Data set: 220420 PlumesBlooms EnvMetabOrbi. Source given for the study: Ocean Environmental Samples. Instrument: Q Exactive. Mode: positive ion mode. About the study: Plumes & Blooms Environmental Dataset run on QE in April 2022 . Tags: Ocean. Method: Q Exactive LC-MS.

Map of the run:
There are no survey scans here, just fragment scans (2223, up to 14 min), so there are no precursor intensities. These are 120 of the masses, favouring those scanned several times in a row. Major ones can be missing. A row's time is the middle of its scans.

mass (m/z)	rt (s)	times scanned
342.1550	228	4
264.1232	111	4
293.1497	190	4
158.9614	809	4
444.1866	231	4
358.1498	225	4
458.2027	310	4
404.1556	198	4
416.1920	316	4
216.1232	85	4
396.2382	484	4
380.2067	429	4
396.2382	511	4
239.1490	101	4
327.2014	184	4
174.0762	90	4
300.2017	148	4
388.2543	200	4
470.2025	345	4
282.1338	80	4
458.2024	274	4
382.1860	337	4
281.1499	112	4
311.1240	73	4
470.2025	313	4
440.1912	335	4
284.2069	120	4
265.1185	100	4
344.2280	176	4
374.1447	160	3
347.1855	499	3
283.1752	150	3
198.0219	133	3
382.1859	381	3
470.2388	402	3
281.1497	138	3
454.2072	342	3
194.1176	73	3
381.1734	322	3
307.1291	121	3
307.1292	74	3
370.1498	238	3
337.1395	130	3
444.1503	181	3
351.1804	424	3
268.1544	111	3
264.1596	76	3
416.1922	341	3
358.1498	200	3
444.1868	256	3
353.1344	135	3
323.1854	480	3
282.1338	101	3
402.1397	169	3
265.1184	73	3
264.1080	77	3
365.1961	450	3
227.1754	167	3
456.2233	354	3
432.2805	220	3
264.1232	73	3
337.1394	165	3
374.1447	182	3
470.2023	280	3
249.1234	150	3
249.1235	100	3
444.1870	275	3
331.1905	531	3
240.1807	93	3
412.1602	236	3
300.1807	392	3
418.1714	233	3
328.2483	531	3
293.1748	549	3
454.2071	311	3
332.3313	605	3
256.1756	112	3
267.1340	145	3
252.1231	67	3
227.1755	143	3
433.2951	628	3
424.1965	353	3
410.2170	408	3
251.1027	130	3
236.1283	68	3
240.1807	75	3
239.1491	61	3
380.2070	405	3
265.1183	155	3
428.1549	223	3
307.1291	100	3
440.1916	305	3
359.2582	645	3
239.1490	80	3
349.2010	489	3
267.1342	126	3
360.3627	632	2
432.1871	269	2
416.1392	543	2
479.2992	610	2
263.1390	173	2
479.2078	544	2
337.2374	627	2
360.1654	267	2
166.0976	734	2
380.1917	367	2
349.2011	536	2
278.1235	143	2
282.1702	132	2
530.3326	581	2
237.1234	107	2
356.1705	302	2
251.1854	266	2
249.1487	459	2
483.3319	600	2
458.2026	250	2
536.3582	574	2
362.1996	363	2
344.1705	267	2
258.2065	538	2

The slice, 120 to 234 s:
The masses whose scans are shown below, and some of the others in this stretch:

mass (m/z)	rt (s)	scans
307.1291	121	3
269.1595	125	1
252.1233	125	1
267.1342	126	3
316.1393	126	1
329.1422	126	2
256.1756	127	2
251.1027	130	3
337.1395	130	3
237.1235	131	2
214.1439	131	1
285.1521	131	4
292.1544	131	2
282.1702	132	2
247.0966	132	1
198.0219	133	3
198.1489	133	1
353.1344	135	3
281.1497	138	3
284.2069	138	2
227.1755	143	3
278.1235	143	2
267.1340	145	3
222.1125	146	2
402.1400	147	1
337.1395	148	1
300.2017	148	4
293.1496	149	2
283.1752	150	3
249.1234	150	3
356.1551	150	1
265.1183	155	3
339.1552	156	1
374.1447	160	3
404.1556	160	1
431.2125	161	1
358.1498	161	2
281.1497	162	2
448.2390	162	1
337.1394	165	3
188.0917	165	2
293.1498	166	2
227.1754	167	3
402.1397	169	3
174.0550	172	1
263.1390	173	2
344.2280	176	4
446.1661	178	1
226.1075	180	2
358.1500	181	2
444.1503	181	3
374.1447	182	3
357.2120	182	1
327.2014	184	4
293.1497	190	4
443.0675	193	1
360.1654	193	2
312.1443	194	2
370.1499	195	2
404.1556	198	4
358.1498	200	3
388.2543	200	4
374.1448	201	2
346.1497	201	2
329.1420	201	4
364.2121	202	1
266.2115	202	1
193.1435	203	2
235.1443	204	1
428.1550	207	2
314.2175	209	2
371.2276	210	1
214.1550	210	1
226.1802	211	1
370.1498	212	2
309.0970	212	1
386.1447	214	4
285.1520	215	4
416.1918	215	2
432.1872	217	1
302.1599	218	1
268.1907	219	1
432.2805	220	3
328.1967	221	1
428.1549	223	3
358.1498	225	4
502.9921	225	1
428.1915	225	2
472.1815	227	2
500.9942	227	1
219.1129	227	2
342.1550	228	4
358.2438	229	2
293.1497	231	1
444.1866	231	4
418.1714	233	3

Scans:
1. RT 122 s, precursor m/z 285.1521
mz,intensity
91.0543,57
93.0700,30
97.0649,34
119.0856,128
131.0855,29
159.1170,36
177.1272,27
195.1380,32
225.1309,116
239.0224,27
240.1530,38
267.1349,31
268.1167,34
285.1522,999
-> Tentative composition C15H25O3S+.
Peak assignments:
  91.0543: C7H7+
  93.0700: C7H9+
  97.0649: C6H9O+
  119.0856: C9H11+
  131.0855: C10H11+
  177.1272: C12H17O+
  195.1380: C12H19O2+ (loss of C3H6OS)
  225.1309: C13H21OS+ (loss of C2H4O2)
  285.1522: C15H25O3S+ precursor

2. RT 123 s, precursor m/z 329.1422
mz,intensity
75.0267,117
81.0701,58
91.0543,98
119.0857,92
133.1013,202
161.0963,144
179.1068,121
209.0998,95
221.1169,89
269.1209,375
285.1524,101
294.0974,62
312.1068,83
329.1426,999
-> Neutral losses: CO2 to 285.1524, C2H4O2 to 269.1209. Fragments with one fitting formula: 119.0857 C9H11+, 91.0543 C7H7+, 81.0701 C6H9+. Commonly read as 91.0543 (benzyl or tropylium), though other structures fit. Ranked ion formulas (unconfirmed): C16H25O5S+ 0.45. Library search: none.

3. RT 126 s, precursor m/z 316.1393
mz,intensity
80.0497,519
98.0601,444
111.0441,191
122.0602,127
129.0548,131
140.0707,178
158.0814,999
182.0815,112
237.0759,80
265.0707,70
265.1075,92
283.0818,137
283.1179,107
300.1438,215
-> The ion is C14H22NO7+.
Peak assignments:
  80.0497: C5H6N+
  98.0601: C5H8NO+
  111.0441: C6H7O2+
  122.0602: C7H8NO+
  129.0548: C6H9O3+
  140.0707: C7H10NO2+
  158.0814: C7H12NO3+
  182.0815: C9H12NO3+
  237.0759: C12H13O5+

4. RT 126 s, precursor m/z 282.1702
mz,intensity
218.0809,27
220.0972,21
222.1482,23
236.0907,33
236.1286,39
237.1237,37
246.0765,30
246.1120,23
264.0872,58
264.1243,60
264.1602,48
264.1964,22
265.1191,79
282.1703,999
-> Likely formula C15H23NO4 ([M+H]+, ion C15H24NO4+).

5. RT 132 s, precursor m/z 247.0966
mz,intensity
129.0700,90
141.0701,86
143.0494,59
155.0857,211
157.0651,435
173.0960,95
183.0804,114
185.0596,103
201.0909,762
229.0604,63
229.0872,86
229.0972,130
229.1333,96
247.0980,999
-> The ion is C14H15O4+.
Peak assignments:
  129.0700: C10H9+
  141.0701: C11H9+
  143.0494: C10H7O+
  155.0857: C12H11+ (loss of C2H4O4)
  157.0651: C11H9O+ (loss of C3H6O3)
  173.0960: C12H13O+ (loss of C2H2O3)
  183.0804: C13H11O+ (loss of CH2O2 + H2O)
  185.0596: C12H9O2+ (loss of C2H6O2)
  201.0909: C13H13O2+ (loss of CH2O2)
  247.0980: C14H15O4+ precursor

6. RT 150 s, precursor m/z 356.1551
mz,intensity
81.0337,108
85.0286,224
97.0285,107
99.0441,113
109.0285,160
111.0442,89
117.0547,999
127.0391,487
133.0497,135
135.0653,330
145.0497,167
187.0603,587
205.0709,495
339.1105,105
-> Likely formula C13H22O10 ([M+NH4]+, ion C13H26NO10+). Class: Glycerolipids.
Peak assignments:
  81.0337: C5H5O+
  85.0286: C4H5O2+
  97.0285: C5H5O2+
  99.0441: C5H7O2+
  109.0285: C6H5O2+
  111.0442: C6H7O2+
  117.0547: C5H9O3+
  127.0391: C6H7O3+
  133.0497: C5H9O4+
  145.0497: C6H9O4+
  187.0603: C8H11O5+
  205.0709: C8H13O6+

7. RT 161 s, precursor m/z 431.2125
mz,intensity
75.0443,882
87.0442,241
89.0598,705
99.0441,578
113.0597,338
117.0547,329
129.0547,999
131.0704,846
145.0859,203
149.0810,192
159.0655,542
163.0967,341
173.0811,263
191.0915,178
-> Likely formula C17H34O12 ([M+H]+, ion C17H35O12+).
Peak assignments:
  75.0443: C3H7O2+
  87.0442: C4H7O2+
  89.0598: C4H9O2+
  99.0441: C5H7O2+
  113.0597: C6H9O2+
  117.0547: C5H9O3+
  129.0547: C6H9O3+
  131.0704: C6H11O3+
  149.0810: C6H13O4+
  159.0655: C7H11O4+
  163.0967: C7H15O4+
  173.0811: C8H13O4+
  191.0915: C8H15O5+

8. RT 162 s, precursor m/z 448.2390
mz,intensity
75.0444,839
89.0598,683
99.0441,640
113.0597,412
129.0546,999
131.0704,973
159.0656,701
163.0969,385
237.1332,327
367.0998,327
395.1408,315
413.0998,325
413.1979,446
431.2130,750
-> Elutes with scan 7, and together they fit one molecule, C17H34O12, as [M+H]+ there and [M+NH4]+ here. That would make the ion C17H38NO12+.
Peak assignments:
  75.0444: C3H7O2+
  89.0598: C4H9O2+
  99.0441: C5H7O2+
  113.0597: C6H9O2+
  129.0546: C6H9O3+
  131.0704: C6H11O3+
  159.0656: C7H11O4+
  163.0969: C7H15O4+
  237.1332: C10H21O6+
  431.2130: C17H35O12+ (loss of NH3)

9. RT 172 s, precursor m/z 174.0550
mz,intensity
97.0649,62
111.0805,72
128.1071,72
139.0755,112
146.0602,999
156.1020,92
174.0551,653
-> Likely formula C10H7NO2 ([M+H]+, ion C10H8NO2+).
Peak assignments:
  146.0602: C9H8NO+ (loss of CO)
  174.0551: C10H8NO2+ precursor
Candidates for C10H7NO2 [M+H]+, with the chance of each:
  2-quinolinecarboxylic acid, O=C(O)c1ccc2ccccc2n1 43%
  something else 57%

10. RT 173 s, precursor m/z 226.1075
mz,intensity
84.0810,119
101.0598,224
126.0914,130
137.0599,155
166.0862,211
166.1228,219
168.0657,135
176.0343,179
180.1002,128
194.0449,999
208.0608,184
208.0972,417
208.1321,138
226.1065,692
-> Likely formula C11H15NO4 ([M+H]+, ion C11H16NO4+).

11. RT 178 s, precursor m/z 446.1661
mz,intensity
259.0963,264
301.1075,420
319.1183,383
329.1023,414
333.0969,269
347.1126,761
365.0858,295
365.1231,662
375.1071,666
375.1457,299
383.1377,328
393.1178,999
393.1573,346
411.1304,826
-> Likely formula C19H24O11 ([M+NH4]+, ion C19H28NO11+).
Peak assignments:
  301.1075: C17H17O5+
  319.1183: C17H19O6+
  329.1023: C18H17O6+
  333.0969: C17H17O7+
  347.1126: C18H19O7+
  365.1231: C18H21O8+
  375.1071: C19H19O8+
  393.1178: C19H21O9+ (loss of 2 H2O + NH3)

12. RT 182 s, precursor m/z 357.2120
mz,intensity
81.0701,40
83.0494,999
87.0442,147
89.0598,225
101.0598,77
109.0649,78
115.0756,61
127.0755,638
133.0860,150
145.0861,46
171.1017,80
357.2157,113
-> Likely formula C15H32O9 ([M+H]+, ion C15H33O9+). Class: Organooxygen compounds.
Peak assignments:
  81.0701: C6H9+
  83.0494: C5H7O+
  87.0442: C4H7O2+
  89.0598: C4H9O2+
  101.0598: C5H9O2+
  109.0649: C7H9O+
  115.0756: C6H11O2+
  127.0755: C7H11O2+
  171.1017: C9H15O3+
  357.2157: C15H33O9+ precursor

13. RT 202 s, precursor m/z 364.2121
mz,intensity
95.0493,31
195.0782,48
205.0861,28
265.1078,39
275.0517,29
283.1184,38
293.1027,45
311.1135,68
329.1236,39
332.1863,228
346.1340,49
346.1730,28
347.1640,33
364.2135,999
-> Likely formula C20H29NO5 ([M+H]+, ion C20H30NO5+).
Peak assignments:
  95.0493: C6H7O+
  205.0861: C12H13O3+
  265.1078: C14H17O5+ (loss of C6H13N)
  332.1863: C19H26NO4+ (loss of CH4O)
  364.2135: C20H30NO5+ precursor

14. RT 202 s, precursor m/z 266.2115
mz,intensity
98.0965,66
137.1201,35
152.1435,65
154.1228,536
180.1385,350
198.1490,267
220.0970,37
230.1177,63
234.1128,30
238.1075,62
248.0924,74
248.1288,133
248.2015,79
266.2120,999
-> The ion is C16H28NO2+.
Peak assignments:
  98.0965: C6H12N+
  152.1435: C10H18N+
  154.1228: C9H16NO+
  180.1385: C11H18NO+ (loss of C5H10O)
  198.1490: C11H20NO2+ (loss of C5H8)
  248.2015: C16H26NO+ (loss of H2O)
  266.2120: C16H28NO2+ precursor

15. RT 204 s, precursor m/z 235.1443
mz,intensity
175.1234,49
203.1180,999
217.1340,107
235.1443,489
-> Likely formula C13H18N2O2 ([M+H]+, ion C13H19N2O2+).
Peak assignments:
  175.1234: C11H15N2+ (loss of C2H4O2)
  203.1180: C12H15N2O+ (loss of CH4O)
  217.1340: C13H17N2O+ (loss of H2O)
  235.1443: C13H19N2O2+ precursor

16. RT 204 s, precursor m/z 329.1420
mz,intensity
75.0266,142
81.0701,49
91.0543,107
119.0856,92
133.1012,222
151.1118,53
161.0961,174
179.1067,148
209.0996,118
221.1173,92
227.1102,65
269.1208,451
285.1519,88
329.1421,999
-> Neutral losses: CO2 to 285.1519, C2H4O2 to 269.1208. Ranked ion formulas (unconfirmed): C16H25O5S+ 0.87. If C16H25O5S+: assigned product ions: 285.1519 C15H25O3S+, 269.1208 C14H21O3S+, 227.1102 C12H19O2S+, 221.1173 C13H17O3+, 209.0996 C12H17OS+, 179.1067 C11H15O2+, 161.0961 C11H13O+, 151.1118 C10H15O+, 119.0856 C9H11+, 91.0543 C7H7+, 81.0701 C6H9+, 75.0266 C3H7S+. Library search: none.

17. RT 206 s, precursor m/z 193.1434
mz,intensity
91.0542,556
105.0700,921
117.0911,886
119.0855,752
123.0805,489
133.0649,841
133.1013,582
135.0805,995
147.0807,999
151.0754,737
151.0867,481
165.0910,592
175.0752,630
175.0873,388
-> Fragments with one fitting formula: 117.0911 C6H13O2+. No confident formula. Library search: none.

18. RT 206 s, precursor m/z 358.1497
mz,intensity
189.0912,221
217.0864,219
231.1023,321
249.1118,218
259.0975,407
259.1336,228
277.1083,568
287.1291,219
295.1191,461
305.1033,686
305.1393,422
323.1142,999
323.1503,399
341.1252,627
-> Likely formula C16H20O8 ([M+NH4]+, ion C16H24NO8+).

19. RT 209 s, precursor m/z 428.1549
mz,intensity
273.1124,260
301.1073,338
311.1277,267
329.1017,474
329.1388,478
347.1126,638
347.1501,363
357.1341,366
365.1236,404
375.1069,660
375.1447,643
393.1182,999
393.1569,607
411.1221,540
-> Likely formula C19H22O10 ([M+NH4]+, ion C19H26NO10+).
Peak assignments:
  273.1124: C16H17O4+
  301.1073: C17H17O5+
  329.1017: C18H17O6+
  347.1126: C18H19O7+
  365.1236: C18H21O8+ (loss of CH5NO2)
  375.1069: C19H19O8+ (loss of 2 H2O + NH3)
  393.1182: C19H21O9+ (loss of H2O + NH3)

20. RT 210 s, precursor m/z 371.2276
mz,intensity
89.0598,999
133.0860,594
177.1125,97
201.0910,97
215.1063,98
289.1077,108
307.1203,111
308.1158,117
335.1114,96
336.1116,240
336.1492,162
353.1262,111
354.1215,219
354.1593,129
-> [M+H]+ of C16H34O9; best candidate, uncertain: Octaethylene glycol, OCCOCCOCCOCCOCCOCCOCCOCCO.
Peak assignments:
  89.0598: C4H9O2+
  177.1125: C8H17O4+
  201.0910: C13H13O2+
Candidates for C16H34O9 [M+H]+, with the chance of each:
  Octaethylene glycol, OCCOCCOCCOCCOCCOCCOCCOCCO 63%
  something else 37%

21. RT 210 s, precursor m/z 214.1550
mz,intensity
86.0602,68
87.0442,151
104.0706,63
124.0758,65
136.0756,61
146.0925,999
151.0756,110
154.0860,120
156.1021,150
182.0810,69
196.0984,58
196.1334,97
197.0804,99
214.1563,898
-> Tentative composition C10H20N3O2+. This spectrum alone may not be enough to confirm it.
Peak assignments:
  86.0602: C4H8NO+
  87.0442: C4H7O2+
  104.0706: C4H10NO2+
  124.0758: C7H10NO+ (loss of C3H10N2O)
  136.0756: C8H10NO+
  146.0925: C5H12N3O2+ (loss of C5H8)
  154.0860: C8H12NO2+ (loss of C2H8N2)
  156.1021: C8H14NO2+ (loss of C2H6N2)
  214.1563: C10H20N3O2+ precursor
Candidates for C10H19N3O2 [M+H]+, with the chance of each:
  CC(C)=CCNC(N)=NCCCC(=O)O 15%
  N-(3-carboxypropyl)-N-(3-methyl-2-butenyl) guanidine, CC(C)=CCN(CCCC(=O)O)C(=N)N 7%
  CC(C)=CCOC(=O)CCCN=C(N)N (in silico) 4%
  something else 74%

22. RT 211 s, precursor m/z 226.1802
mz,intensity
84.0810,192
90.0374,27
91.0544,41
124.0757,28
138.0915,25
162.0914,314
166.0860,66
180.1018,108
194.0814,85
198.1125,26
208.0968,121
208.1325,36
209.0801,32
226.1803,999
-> Tentative composition C13H24NO2+. This ion alone may not settle the call.

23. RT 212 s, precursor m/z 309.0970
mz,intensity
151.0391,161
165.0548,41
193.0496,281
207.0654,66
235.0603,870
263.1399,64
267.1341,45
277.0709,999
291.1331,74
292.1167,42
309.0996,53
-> Likely formula C15H16O7 ([M+H]+, ion C15H17O7+).
Peak assignments:
  151.0391: C8H7O3+
  165.0548: C9H9O3+
  193.0496: C10H9O4+
  207.0654: C11H11O4+
  235.0603: C12H11O5+ (loss of C3H6O2)
  277.0709: C14H13O6+ (loss of CH4O)
  309.0996: C15H17O7+ precursor

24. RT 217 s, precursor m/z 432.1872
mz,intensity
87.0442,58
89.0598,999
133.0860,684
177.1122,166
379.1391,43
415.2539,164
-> Tentative composition C19H30NO10+.
Peak assignments:
  87.0442: C4H7O2+
  89.0598: C4H9O2+
  177.1122: C8H17O4+
  379.1391: C19H23O8+ (loss of 2 H2O + NH3)

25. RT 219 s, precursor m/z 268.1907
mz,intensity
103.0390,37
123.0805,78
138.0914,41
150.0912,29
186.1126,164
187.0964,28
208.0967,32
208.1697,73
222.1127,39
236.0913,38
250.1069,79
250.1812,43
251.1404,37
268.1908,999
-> Tentative composition C15H26NO3+.
Peak assignments:
  103.0390: C4H7O3+
  123.0805: C8H11O+
  138.0914: C8H12NO+
  150.0912: C9H12NO+
  186.1126: C9H16NO3+ (loss of C6H10)
  208.1697: C13H22NO+ (loss of C2H4O2)
  250.1812: C15H24NO2+ (loss of H2O)
  268.1908: C15H26NO3+ precursor

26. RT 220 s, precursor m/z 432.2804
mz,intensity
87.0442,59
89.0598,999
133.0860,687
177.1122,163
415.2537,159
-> Likely Nonaethylene glycol, OCCOCCOCCOCCOCCOCCOCCOCCOCCO (C18H38O10, [M+NH4]+).
Peak assignments:
  87.0442: C4H7O2+
  89.0598: C4H9O2+
  177.1122: C8H17O4+
  415.2537: C18H39O10+ (loss of NH3)
Candidates for C18H38O10 [M+NH4]+, with the chance of each:
  Nonaethylene glycol, OCCOCCOCCOCCOCCOCCOCCOCCOCCO 87%
  something else 13%

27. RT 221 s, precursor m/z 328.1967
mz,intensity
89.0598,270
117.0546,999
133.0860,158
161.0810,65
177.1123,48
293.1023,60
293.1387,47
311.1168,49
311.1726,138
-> [M+NH4]+ of C13H26O8; a weak lead is COC(=O)COCCOCCOCCOCCOCCO or something close to it.
Peak assignments:
  89.0598: C4H9O2+
  117.0546: C5H9O3+
  161.0810: C7H13O4+
  177.1123: C8H17O4+
Candidates for C13H26O8 [M+NH4]+, with the chance of each:
  COC(=O)COCCOCCOCCOCCOCCO 24%
  something else 76%

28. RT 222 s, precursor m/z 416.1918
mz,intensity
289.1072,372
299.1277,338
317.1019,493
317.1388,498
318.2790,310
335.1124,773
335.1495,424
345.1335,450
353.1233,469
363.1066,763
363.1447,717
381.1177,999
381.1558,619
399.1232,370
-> Likely formula C19H26O9 ([M+NH4]+, ion C19H30NO9+).
Peak assignments:
  289.1072: C16H17O5+
  299.1277: C18H19O4+
  317.1019: C17H17O6+
  317.1388: C18H21O5+
  335.1124: C17H19O7+
  335.1495: C18H23O6+
  345.1335: C19H21O6+
  353.1233: C17H21O8+
  363.1447: C19H23O7+ (loss of 2 H2O + NH3)
  381.1558: C19H25O8+ (loss of H2O + NH3)

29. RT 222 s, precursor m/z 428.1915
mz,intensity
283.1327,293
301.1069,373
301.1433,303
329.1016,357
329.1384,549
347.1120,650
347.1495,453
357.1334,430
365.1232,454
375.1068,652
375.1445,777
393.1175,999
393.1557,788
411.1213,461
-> Likely formula C20H26O9 ([M+NH4]+, ion C20H30NO9+).
Peak assignments:
  283.1327: C18H19O3+
  301.1069: C17H17O5+
  301.1433: C18H21O4+
  329.1016: C18H17O6+
  329.1384: C19H21O5+
  347.1120: C18H19O7+
  347.1495: C19H23O6+
  357.1334: C20H21O6+
  365.1232: C18H21O8+
  375.1445: C20H23O7+ (loss of 2 H2O + NH3)
  393.1557: C20H25O8+ (loss of H2O + NH3)

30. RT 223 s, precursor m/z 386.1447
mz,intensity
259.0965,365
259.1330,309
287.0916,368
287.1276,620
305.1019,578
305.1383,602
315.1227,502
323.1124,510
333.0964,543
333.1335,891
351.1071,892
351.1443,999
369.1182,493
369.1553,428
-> Likely formula C17H20O9 ([M+NH4]+, ion C17H24NO9+).
Peak assignments:
  259.0965: C15H15O4+
  259.1330: C16H19O3+
  287.0916: C16H15O5+
  305.1019: C16H17O6+
  323.1124: C16H19O7+ (loss of CH5NO2)
  333.0964: C17H17O7+ (loss of 2 H2O + NH3)
  351.1071: C17H19O8+ (loss of H2O + NH3)
  369.1182: C17H21O9+ (loss of NH3)

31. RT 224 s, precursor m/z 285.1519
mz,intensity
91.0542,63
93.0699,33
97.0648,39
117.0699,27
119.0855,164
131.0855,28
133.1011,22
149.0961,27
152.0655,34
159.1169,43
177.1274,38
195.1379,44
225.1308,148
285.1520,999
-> Tentative composition C15H25O3S+.
Peak assignments:
  91.0542: C7H7+
  93.0699: C7H9+
  97.0648: C6H9O+
  117.0699: C9H9+
  119.0855: C9H11+
  131.0855: C10H11+
  149.0961: C10H13O+
  152.0655: C9H12S+•
  177.1274: C12H17O+
  195.1379: C12H19O2+ (loss of C3H6OS)
  225.1308: C13H21OS+ (loss of C2H4O2)
  285.1520: C15H25O3S+ precursor

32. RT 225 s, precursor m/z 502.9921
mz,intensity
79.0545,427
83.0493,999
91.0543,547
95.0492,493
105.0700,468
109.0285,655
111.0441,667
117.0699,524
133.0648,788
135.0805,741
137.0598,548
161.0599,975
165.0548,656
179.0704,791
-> Fragments with one fitting formula: 137.0598 C8H9O2+, 117.0699 C9H9+, 111.0441 C6H7O2+, 109.0285 C6H5O2+, 105.0700 C8H9+, 95.0492 C6H7O+, 91.0543 C7H7+, 83.0493 C5H7O+, 79.0545 C6H7+. Commonly read as 91.0543 (benzyl or tropylium), though other structures fit. Ranked ion formulas (unconfirmed): C15H12NaO18+ 0.09. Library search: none.

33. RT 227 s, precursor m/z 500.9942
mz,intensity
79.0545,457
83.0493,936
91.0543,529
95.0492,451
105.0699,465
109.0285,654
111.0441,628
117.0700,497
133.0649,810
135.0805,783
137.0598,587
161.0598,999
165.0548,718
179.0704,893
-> Fragments with one fitting formula: 137.0598 C8H9O2+, 117.0700 C9H9+, 111.0441 C6H7O2+, 109.0285 C6H5O2+, 105.0699 C8H9+, 95.0492 C6H7O+, 91.0543 C7H7+, 83.0493 C5H7O+, 79.0545 C6H7+. Commonly read as 91.0543 (benzyl or tropylium), though other structures fit. No confident formula. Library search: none.

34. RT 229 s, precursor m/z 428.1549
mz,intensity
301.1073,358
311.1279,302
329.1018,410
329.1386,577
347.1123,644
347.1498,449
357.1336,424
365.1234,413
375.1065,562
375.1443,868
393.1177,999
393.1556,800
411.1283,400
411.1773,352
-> Likely formula C19H22O10 ([M+NH4]+, ion C19H26NO10+).
Peak assignments:
  301.1073: C17H17O5+
  329.1018: C18H17O6+
  347.1123: C18H19O7+
  365.1234: C18H21O8+ (loss of CH5NO2)
  393.1177: C19H21O9+ (loss of H2O + NH3)
  411.1283: C19H23O10+ (loss of NH3)

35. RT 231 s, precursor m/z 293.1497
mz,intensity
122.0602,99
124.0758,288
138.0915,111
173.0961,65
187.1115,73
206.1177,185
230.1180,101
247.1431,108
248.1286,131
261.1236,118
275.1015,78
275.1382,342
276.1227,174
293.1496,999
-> Likely formula C15H20N2O4 ([M+H]+, ion C15H21N2O4+).
Peak assignments:
  122.0602: C7H8NO+
  124.0758: C7H10NO+
  138.0915: C8H12NO+
  173.0961: C12H13O+
  187.1115: C13H15O+
  206.1177: C12H16NO2+ (loss of C3H5NO2)
  230.1180: C14H16NO2+ (loss of CH5NO2)
  248.1286: C14H18NO3+ (loss of CH3NO)
  261.1236: C14H17N2O3+ (loss of CH4O)
  276.1227: C15H18NO4+ (loss of NH3)
  293.1496: C15H21N2O4+ precursor

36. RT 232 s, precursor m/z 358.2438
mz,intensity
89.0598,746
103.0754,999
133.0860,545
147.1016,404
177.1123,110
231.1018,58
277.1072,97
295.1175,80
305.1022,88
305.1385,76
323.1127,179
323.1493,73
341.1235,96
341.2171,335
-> [M+NH4]+ of C15H32O8; a weak lead is COCCOCCOCCOCCOCCOCCOCCO or something close to it. Class: Organooxygen compounds.
Peak assignments:
  89.0598: C4H9O2+
  103.0754: C5H11O2+
  147.1016: C7H15O3+
  177.1123: C8H17O4+
  341.2171: C15H33O8+ (loss of NH3)
Candidates for C15H32O8 [M+NH4]+, with the chance of each:
  COCCOCCOCCOCCOCCOCCOCCO 40%
  something else 60%

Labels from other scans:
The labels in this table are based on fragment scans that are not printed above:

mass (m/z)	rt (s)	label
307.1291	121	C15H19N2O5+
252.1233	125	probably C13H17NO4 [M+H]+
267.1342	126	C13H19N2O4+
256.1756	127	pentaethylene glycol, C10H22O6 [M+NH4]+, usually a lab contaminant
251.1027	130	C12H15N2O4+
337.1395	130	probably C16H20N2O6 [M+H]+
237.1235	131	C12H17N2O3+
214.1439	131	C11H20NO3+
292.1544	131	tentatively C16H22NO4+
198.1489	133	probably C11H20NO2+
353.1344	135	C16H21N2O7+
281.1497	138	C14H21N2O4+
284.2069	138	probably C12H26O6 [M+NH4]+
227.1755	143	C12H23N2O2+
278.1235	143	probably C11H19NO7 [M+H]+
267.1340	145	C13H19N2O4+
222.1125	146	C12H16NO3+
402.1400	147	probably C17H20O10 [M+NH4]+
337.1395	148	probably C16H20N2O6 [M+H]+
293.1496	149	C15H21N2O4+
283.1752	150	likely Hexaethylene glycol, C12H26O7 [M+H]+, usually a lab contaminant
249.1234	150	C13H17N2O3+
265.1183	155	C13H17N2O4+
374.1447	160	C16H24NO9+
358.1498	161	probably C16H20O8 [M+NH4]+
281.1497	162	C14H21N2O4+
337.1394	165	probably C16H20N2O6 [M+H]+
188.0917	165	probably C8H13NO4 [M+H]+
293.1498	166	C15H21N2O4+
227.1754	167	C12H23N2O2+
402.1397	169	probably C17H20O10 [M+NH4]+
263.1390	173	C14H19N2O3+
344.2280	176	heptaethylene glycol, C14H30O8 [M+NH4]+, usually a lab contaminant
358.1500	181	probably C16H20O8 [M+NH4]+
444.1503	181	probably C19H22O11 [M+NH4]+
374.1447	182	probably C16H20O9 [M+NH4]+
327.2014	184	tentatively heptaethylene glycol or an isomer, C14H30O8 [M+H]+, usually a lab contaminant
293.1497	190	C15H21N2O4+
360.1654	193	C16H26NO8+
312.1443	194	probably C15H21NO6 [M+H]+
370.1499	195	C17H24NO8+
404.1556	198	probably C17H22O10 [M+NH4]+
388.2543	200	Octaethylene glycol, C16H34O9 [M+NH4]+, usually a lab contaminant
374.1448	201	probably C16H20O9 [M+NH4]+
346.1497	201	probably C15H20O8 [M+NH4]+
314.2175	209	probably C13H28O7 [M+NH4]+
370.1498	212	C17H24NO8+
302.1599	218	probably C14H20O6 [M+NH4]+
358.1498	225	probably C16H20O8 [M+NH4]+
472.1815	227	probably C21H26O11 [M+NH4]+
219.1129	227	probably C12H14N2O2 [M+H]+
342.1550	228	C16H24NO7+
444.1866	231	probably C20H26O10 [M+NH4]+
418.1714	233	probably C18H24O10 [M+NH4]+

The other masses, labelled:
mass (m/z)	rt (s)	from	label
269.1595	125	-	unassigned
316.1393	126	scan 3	C14H22NO7+
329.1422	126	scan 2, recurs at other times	unassigned (perhaps background, or a peak's tail)
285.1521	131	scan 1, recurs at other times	tentatively C15H25O3S+ (perhaps background, or a peak's tail)
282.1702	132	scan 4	probably C15H23NO4 [M+H]+
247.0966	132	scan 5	C14H15O4+
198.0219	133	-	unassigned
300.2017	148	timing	probably [M+NH4]+ of the molecule that gives 283.1752 (likely Hexaethylene glycol), usually a lab contaminant
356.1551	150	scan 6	probably C13H22O10 [M+NH4]+
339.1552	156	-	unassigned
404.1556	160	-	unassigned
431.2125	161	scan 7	probably C17H34O12 [M+H]+
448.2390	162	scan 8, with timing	probably [M+NH4]+ of the molecule that gives 431.2125 (C17H34O12)
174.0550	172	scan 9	probably C10H7NO2 [M+H]+
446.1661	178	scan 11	probably C19H24O11 [M+NH4]+
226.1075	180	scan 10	probably C11H15NO4 [M+H]+
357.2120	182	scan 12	probably C15H32O9 [M+H]+
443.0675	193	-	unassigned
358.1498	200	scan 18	probably C16H20O8 [M+NH4]+
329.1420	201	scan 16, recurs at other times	unassigned (perhaps background, or a peak's tail)
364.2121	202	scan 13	probably C20H29NO5 [M+H]+
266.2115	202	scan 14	C16H28NO2+
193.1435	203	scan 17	unassigned
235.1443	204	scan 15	probably C13H18N2O2 [M+H]+
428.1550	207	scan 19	probably C19H22O10 [M+NH4]+
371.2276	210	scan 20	tentatively Octaethylene glycol, C16H34O9 [M+H]+, usually a lab contaminant
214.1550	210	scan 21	tentatively C10H20N3O2+
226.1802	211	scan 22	tentatively C13H24NO2+
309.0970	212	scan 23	probably C15H16O7 [M+H]+
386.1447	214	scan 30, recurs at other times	probably C17H20O9 [M+NH4]+ (perhaps background, or a peak's tail)
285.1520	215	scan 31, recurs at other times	tentatively C15H25O3S+ (perhaps background, or a peak's tail)
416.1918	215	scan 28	probably C19H26O9 [M+NH4]+
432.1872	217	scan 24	tentatively C19H30NO10+
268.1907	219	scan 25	tentatively C15H26NO3+
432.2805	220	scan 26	likely Nonaethylene glycol, C18H38O10 [M+NH4]+, usually a lab contaminant
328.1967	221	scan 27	tentatively COC(=O)COCCOCCOCCOCCOCCO or an isomer, C13H26O8 [M+NH4]+, usually a lab contaminant
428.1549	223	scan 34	probably C19H22O10 [M+NH4]+
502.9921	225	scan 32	unassigned
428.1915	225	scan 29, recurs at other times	probably C20H26O9 [M+NH4]+ (perhaps background, or a peak's tail)
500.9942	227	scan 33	unassigned
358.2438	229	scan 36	tentatively COCCOCCOCCOCCOCCOCCOCCO or an isomer, C15H32O8 [M+NH4]+, usually a lab contaminant
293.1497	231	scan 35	probably C15H20N2O4 [M+H]+

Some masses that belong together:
- At 150 s, 2 masses probably come from one molecule, likely Hexaethylene glycol (C12H26O7), usually a lab contaminant: 283.1752 [M+H]+ and 300.2017 [M+NH4]+.
- At 161 s, 2 masses probably come from one molecule, C17H34O12: 431.2125 [M+H]+ and 448.2390 [M+NH4]+.